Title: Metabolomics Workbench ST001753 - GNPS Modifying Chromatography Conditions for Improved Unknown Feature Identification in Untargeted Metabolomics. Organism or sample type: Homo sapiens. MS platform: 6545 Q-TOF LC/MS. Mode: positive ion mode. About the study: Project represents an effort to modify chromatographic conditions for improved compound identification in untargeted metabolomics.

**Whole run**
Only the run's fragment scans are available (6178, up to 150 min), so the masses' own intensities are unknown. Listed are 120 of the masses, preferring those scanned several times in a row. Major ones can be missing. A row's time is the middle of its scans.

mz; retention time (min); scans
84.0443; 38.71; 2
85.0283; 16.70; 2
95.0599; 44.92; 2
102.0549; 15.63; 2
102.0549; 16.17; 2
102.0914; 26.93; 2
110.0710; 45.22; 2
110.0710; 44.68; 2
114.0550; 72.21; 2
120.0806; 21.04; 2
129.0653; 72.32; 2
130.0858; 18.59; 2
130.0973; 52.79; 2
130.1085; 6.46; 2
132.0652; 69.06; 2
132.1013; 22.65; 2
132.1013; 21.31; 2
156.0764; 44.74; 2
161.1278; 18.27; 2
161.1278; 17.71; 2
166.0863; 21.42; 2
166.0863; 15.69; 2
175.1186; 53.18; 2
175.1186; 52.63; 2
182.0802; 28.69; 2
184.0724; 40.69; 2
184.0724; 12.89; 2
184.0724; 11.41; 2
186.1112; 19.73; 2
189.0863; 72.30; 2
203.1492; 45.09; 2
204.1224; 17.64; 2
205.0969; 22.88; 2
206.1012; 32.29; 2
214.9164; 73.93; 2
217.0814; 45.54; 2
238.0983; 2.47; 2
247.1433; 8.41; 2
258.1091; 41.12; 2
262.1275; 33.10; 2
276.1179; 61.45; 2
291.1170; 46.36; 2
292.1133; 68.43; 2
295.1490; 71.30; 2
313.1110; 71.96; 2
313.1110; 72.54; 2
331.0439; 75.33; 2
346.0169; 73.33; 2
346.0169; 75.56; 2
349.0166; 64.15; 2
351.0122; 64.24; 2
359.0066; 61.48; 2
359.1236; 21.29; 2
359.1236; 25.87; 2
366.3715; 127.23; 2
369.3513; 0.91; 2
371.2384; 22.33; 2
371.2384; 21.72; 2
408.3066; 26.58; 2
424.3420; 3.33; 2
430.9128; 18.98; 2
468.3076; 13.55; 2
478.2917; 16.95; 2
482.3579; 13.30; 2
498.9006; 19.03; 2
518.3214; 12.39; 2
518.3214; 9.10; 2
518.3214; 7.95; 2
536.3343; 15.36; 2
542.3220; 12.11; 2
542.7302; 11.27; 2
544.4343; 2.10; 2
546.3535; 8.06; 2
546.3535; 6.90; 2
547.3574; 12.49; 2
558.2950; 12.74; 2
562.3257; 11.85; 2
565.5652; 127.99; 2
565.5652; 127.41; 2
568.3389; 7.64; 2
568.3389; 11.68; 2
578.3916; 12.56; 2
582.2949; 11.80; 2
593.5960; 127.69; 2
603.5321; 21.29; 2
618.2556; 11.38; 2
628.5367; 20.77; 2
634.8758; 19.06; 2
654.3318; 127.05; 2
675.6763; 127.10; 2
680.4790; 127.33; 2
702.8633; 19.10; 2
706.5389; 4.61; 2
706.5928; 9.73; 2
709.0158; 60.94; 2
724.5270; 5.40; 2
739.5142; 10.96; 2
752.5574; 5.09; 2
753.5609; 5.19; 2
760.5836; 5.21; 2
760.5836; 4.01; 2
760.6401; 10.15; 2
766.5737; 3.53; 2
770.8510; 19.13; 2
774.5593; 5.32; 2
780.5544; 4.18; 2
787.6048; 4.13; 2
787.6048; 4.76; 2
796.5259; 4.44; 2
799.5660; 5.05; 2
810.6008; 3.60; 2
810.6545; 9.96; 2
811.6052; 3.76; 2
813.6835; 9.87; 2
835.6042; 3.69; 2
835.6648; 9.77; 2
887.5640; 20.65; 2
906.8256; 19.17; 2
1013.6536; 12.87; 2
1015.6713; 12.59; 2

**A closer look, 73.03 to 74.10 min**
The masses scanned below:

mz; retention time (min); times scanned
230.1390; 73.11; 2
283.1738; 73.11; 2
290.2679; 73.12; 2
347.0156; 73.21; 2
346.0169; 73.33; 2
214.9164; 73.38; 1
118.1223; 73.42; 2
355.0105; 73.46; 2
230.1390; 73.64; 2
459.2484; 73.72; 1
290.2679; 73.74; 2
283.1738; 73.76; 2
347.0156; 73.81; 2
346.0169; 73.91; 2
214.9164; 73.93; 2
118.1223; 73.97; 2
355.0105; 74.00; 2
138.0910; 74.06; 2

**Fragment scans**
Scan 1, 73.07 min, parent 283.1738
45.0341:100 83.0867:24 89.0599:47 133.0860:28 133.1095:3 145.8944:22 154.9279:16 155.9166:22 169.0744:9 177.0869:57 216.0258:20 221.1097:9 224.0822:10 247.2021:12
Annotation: Tentative composition C12H27O7+. This spectrum alone may not be enough to confirm it.

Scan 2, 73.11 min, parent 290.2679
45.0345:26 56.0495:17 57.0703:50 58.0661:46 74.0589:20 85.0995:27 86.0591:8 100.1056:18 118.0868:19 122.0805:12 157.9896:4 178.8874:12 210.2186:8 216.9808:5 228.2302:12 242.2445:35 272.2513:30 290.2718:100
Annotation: By mass alone: 122.0805 C4H12NO3+, 118.0868 C5H12NO2+, 86.0591 C4H8NO+, 74.0589 C3H8NO+, 57.0703 C4H9+, 56.0495 C3H6N+. No confident formula. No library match.

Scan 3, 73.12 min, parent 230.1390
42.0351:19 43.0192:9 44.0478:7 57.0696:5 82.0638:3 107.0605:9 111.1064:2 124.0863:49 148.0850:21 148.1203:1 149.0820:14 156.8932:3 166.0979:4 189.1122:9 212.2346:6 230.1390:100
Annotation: Tentative composition C12H16N5+. This spectrum alone may not be enough to confirm it.
Assigned peaks:
  230.1390 C12H16N5+ (precursor)
  189.1122 C10H13N4+ (C2H3N lost)
  149.0820 C7H9N4+ (C5H7N lost)
  124.0863 C6H10N3+ (C6H6N2 lost)
  107.0605 C6H7N2+ (C6H9N3 lost)
  57.0696 C4H9+ (C8H7N5 lost)

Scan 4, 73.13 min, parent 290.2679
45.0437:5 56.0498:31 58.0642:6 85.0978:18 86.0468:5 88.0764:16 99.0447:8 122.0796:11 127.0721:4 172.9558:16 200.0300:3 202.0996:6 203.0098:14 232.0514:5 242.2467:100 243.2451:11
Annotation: Tentative composition C16H36NO3+. A better scan would help confirm this.
Assigned peaks:
  242.2467 C15H32NO+ (CH4O2 lost)
  99.0447 C5H7O2+
  88.0764 C4H10NO+
  58.0642 C3H8N+
  56.0498 C3H6N+

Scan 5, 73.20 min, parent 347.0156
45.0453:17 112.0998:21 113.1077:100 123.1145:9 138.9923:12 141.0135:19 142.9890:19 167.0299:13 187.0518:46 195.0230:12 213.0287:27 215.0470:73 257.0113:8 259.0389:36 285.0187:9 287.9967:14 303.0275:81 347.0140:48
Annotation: Neutral losses: CO2 to 303.0275. By mass alone: 113.1077 C6H13N2+. No confident formula. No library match.

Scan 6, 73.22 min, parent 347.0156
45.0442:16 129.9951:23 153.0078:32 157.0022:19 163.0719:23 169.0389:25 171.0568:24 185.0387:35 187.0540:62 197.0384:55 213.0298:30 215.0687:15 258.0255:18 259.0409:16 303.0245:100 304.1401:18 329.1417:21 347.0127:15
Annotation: Candidate ion formulas, none certain: C15H11N2O4S2+ 0.21. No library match.

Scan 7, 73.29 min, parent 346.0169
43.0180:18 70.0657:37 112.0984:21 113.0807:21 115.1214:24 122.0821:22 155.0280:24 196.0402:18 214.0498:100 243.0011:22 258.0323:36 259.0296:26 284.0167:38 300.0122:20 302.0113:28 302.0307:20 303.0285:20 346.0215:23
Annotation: Neutral losses: CH2O2 to 300.0122. By mass alone: 70.0657 C4H8N+, 43.0180 C2H3O+. No confident formula. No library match.

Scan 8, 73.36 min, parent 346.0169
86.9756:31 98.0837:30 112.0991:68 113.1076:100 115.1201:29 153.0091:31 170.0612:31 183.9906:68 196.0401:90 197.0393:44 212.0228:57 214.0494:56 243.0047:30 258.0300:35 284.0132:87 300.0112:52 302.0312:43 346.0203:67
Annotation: Neutral losses: CH2O2 to 300.0112. By mass alone: 113.1076 C6H13N2+. Candidate ion formulas, none certain: C13H14Cl2N3O2S+ 0.48. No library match.

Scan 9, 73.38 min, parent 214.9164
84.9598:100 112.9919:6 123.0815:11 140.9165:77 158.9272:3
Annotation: Reads as inorganic or metal-containing ion.

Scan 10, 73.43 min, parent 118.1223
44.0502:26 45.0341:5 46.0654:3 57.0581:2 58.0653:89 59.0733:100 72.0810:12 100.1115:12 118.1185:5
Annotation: [M+H]+ of C6H15NO, probably N,N-Diethylethanolamine, CCN(CC)CCO. Likely class: Organonitrogen compounds.
Assigned peaks:
  100.1115 C6H14N+ (H2O lost)
  72.0810 C4H10N+ (C2H6O lost)
  58.0653 C3H8N+ (C3H8O lost)
  45.0341 C2H5O+ (C4H11N lost)
  44.0502 C2H6N+ (C4H10O lost)
Ranked candidates for C6H15NO [M+H]+:
  N,N-Diethylethanolamine, CCN(CC)CCO (80%)
  none of these (20%)

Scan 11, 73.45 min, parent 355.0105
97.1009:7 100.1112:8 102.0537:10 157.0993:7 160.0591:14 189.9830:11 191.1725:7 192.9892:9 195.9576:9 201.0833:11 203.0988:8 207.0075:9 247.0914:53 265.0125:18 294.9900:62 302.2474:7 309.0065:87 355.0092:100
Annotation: Neutral losses: CH2O2 to 309.0065, C2H4O2 to 294.9900. By mass alone: 100.1112 C6H14N+, 97.1009 C7H13+. No confident formula. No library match.

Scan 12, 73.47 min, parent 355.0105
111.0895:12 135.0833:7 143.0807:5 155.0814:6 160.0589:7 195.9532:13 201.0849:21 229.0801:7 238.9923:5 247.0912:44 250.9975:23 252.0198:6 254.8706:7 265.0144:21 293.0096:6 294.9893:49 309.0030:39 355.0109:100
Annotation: Neutral losses: C2H4O2 to 294.9893. By mass alone: 143.0807 C6H11N2O2+. No confident formula. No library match.

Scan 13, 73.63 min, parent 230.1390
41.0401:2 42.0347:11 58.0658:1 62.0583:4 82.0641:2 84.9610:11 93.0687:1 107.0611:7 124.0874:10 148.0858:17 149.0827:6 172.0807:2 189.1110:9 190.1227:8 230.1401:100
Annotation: Tentative composition C12H16N5+.
Assigned peaks:
  230.1401 C12H16N5+ (precursor)
  149.0827 C7H9N4+ (C5H7N lost)
  148.0858 C8H10N3+ (C4H6N2 lost)
  124.0874 C6H10N3+ (C6H6N2 lost)
  107.0611 C6H7N2+ (C6H9N3 lost)
  93.0687 C7H9+ (C5H7N5 lost)
  82.0641 C5H8N+ (C7H8N4 lost)
  42.0347 C2H4N+ (C10H12N4 lost)

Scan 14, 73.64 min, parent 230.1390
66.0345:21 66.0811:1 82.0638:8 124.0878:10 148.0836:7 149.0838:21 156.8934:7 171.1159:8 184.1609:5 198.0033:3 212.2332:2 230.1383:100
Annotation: Tentative composition C12H16N5+. A better scan would help confirm this.

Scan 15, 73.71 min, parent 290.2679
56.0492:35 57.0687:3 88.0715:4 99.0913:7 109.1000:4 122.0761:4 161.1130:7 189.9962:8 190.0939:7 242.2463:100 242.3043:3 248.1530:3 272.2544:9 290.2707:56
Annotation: Candidate ion formulas, none certain: C16H36NO3+ 0.81. If right, neutral C16H35NO3, [M+H]+. If C16H36NO3+: fragment formulas: 242.2463 C15H32NO+, 56.0492 C3H6N+. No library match.

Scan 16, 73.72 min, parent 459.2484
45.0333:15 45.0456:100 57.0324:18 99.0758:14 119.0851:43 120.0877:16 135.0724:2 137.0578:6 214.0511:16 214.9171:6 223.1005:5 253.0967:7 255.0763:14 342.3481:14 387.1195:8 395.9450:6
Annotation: By mass alone: 119.0851 C9H11+, 57.0324 C3H5O+, 45.0333 C2H5O+. No confident formula. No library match.

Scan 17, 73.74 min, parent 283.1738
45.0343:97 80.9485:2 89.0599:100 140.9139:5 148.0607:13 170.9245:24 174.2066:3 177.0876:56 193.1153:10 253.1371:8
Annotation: Tentatively Hexaethylene glycol, OCCOCCOCCOCCOCCOCCO (C12H26O7, [M+H]+). This spectrum alone may not be enough to confirm it.
Assigned peaks:
  89.0599 C4H9O2+ (C8H18O5 lost)
  45.0343 C2H5O+
Ranked candidates for C12H26O7 [M+H]+:
  Hexaethylene glycol, OCCOCCOCCOCCOCCOCCO (65%)
  none of these (35%)

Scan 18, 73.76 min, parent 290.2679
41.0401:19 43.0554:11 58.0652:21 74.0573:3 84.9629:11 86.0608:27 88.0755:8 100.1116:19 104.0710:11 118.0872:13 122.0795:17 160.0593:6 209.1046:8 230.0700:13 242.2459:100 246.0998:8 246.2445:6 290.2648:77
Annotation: Candidate ion formulas, none certain: C16H36NO3+ 0.51. If C16H36NO3+: fragments: 242.2459 C15H32NO+, 104.0710 C4H10NO2+, 100.1116 C6H14N+, 88.0755 C4H10NO+, 86.0608 C4H8NO+, 58.0652 C3H8N+. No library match.

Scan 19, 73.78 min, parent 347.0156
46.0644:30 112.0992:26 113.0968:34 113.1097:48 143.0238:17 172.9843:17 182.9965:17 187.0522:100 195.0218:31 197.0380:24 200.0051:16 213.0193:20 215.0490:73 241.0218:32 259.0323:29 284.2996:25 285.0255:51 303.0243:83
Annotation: Tentative composition C12H7ClF3N4O3+.

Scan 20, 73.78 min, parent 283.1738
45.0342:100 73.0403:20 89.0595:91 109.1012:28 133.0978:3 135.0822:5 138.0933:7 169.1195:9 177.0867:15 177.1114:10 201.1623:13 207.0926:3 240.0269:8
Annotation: Tentative composition C12H27O7+. This spectrum alone may not be enough to confirm it.
Assigned peaks:
  177.1114 C8H17O4+ (C4H10O3 lost)
  109.1012 C8H13+
  89.0595 C4H9O2+ (C8H18O5 lost)
  45.0342 C2H5O+
Ranked candidates for C12H26O7 [M+H]+:
  Hexaethylene glycol, OCCOCCOCCOCCOCCOCCO (55%)
  none of these (45%)

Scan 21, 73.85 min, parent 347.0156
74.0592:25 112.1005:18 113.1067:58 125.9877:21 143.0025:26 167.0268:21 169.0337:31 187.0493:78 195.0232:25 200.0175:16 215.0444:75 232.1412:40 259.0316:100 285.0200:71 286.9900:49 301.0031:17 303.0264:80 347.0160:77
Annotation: [M+H]+ of C12H6ClF3N4O3; a weak lead is O=C(O)c1cnn(-c2nc3cc(OC(F)(F)F)c(Cl)cc3[nH]2)c1 or something close to it. A better scan would help confirm this.
Assigned peaks:
  347.0160 C12H7ClF3N4O3+ (precursor)
  303.0264 C11H7ClF3N4O+ (CO2 lost)
  286.9900 C10H4ClF2N3O3+•
  259.0316 C10H6F3N2O3+ (C2HClN2 lost)
  215.0444 C11H7N2O3+ (CClF3N2 lost)
  187.0493 C10H7N2O2+ (C2ClF3N2O lost)
  167.0268 C4H5F2N2O3+ (C8H2ClFN2 lost)
Ranked candidates for C12H6ClF3N4O3 [M+H]+:
  O=C(O)c1cnn(-c2nc3cc(OC(F)(F)F)c(Cl)cc3[nH]2)c1 (32%)
  none of these (68%)

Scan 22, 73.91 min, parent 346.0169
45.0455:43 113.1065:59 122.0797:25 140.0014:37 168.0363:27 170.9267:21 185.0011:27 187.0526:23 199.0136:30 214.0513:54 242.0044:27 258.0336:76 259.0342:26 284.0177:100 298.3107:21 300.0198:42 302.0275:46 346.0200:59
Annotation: Neutral losses: CO2 to 302.0275. By mass alone: 113.1065 C6H13N2+. No confident formula. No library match.

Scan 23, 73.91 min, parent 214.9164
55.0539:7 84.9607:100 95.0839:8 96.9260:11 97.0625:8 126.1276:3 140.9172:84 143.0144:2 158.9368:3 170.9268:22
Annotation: Reads as inorganic or metal-containing ion.

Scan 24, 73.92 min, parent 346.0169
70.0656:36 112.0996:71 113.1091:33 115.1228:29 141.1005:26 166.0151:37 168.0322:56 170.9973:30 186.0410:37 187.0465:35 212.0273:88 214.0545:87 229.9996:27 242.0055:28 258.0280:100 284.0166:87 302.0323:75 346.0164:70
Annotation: By mass alone: 115.1228 C6H15N2+, 70.0656 C4H8N+. No confident formula. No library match.

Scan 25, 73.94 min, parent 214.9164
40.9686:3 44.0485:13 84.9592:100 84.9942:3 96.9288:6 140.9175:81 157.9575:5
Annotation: Reads as inorganic or metal-containing ion.

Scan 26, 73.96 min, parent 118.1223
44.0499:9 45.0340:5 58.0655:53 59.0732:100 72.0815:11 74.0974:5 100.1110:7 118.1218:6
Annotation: [M+H]+ of C6H15NO, probably N,N-Diethylethanolamine, CCN(CC)CCO. Likely class: Organonitrogen compounds.
Assigned peaks:
  118.1218 C6H16NO+ (precursor)
  100.1110 C6H14N+ (H2O lost)
  72.0815 C4H10N+ (C2H6O lost)
  58.0655 C3H8N+ (C3H8O lost)
  45.0340 C2H5O+ (C4H11N lost)
  44.0499 C2H6N+ (C4H10O lost)
Ranked candidates for C6H15NO [M+H]+:
  N,N-Diethylethanolamine, CCN(CC)CCO (80%)
  none of these (20%)

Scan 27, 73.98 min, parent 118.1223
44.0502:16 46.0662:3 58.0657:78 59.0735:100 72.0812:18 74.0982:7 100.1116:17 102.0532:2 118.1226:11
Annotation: [M+H]+ of C6H15NO, probably N,N-Diethylethanolamine, CCN(CC)CCO. Likely class: Organonitrogen compounds.
Assigned peaks:
  118.1226 C6H16NO+ (precursor)
  100.1116 C6H14N+ (H2O lost)
  72.0812 C4H10N+ (C2H6O lost)
  58.0657 C3H8N+ (C3H8O lost)
  44.0502 C2H6N+ (C4H10O lost)
Ranked candidates for C6H15NO [M+H]+:
  N,N-Diethylethanolamine, CCN(CC)CCO (80%)
  none of these (20%)

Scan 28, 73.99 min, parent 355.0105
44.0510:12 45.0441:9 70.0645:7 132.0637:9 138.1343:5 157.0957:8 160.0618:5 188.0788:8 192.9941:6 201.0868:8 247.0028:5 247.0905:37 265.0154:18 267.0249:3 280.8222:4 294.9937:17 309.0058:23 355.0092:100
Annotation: Neutral losses: CH2O2 to 309.0058. By mass alone: 70.0645 C4H8N+. No confident formula. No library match.

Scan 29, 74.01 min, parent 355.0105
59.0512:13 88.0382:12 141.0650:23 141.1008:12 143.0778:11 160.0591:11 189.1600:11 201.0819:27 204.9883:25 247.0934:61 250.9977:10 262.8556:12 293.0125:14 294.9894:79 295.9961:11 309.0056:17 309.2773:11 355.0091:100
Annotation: Tentative composition C15H10ClF2N2O2S+.

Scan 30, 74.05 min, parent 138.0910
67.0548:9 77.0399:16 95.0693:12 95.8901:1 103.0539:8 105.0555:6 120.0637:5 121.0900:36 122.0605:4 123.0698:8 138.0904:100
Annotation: Composition C8H12NO+; not identified further. A better scan would help confirm this.

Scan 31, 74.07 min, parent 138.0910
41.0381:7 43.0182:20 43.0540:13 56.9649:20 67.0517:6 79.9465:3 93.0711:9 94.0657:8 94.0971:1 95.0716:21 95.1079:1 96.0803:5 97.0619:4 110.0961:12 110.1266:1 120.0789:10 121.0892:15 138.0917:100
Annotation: Likely formula C8H11NO ([M+H]+, ion C8H12NO+).
Assigned peaks:
  138.0917 C8H12NO+ (precursor)
  121.0892 C8H11N+•
  110.0961 C7H12N+ (CO lost)
  96.0803 C6H10N+ (C2H2O lost)
  94.0657 C6H8N+ (C2H4O lost)
  43.0540 C3H7+ (C5H5NO lost)
  43.0182 C2H3O+ (C6H9N lost)
  41.0381 C3H5+ (C5H7NO lost)

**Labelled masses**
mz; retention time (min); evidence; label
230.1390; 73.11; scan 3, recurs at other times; tentatively C12H16N5+ (perhaps background, or a peak's tail)
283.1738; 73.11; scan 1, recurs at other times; tentatively C12H27O7+ (perhaps background, or a peak's tail)
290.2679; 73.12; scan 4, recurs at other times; tentatively C16H36NO3+ (perhaps background, or a peak's tail)
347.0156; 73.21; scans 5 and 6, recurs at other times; unlabelled (perhaps background, or a peak's tail)
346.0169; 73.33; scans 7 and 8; unlabelled
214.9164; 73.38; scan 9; probably an inorganic or metal-containing ion
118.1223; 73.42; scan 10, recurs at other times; likely N,N-Diethylethanolamine, C6H15NO [M+H]+, usually a lab contaminant (perhaps background, or a peak's tail)
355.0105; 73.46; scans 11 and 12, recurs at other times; unlabelled (perhaps background, or a peak's tail)
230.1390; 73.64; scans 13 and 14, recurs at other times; tentatively C12H16N5+ (perhaps background, or a peak's tail)
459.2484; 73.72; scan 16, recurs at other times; unlabelled (perhaps background, or a peak's tail)
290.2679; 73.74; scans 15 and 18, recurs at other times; unlabelled (perhaps background, or a peak's tail)
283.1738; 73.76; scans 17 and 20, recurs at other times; tentatively Hexaethylene glycol, C12H26O7 [M+H]+, usually a lab contaminant (perhaps background, or a peak's tail)
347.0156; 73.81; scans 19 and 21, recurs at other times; tentatively O=C(O)c1cnn(-c2nc3cc(OC(F)(F)F)c(Cl)cc3[nH]2)c1 or an isomer, C12H6ClF3N4O3 [M+H]+ (perhaps background, or a peak's tail)
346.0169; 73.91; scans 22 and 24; unlabelled
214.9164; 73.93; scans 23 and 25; probably an inorganic or metal-containing ion
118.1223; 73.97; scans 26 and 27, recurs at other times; likely N,N-Diethylethanolamine, C6H15NO [M+H]+, usually a lab contaminant (perhaps background, or a peak's tail)
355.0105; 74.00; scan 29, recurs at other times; tentatively C15H10ClF2N2O2S+ (perhaps background, or a peak's tail)
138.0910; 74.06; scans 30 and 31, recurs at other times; probably C8H11NO [M+H]+ (perhaps background, or a peak's tail)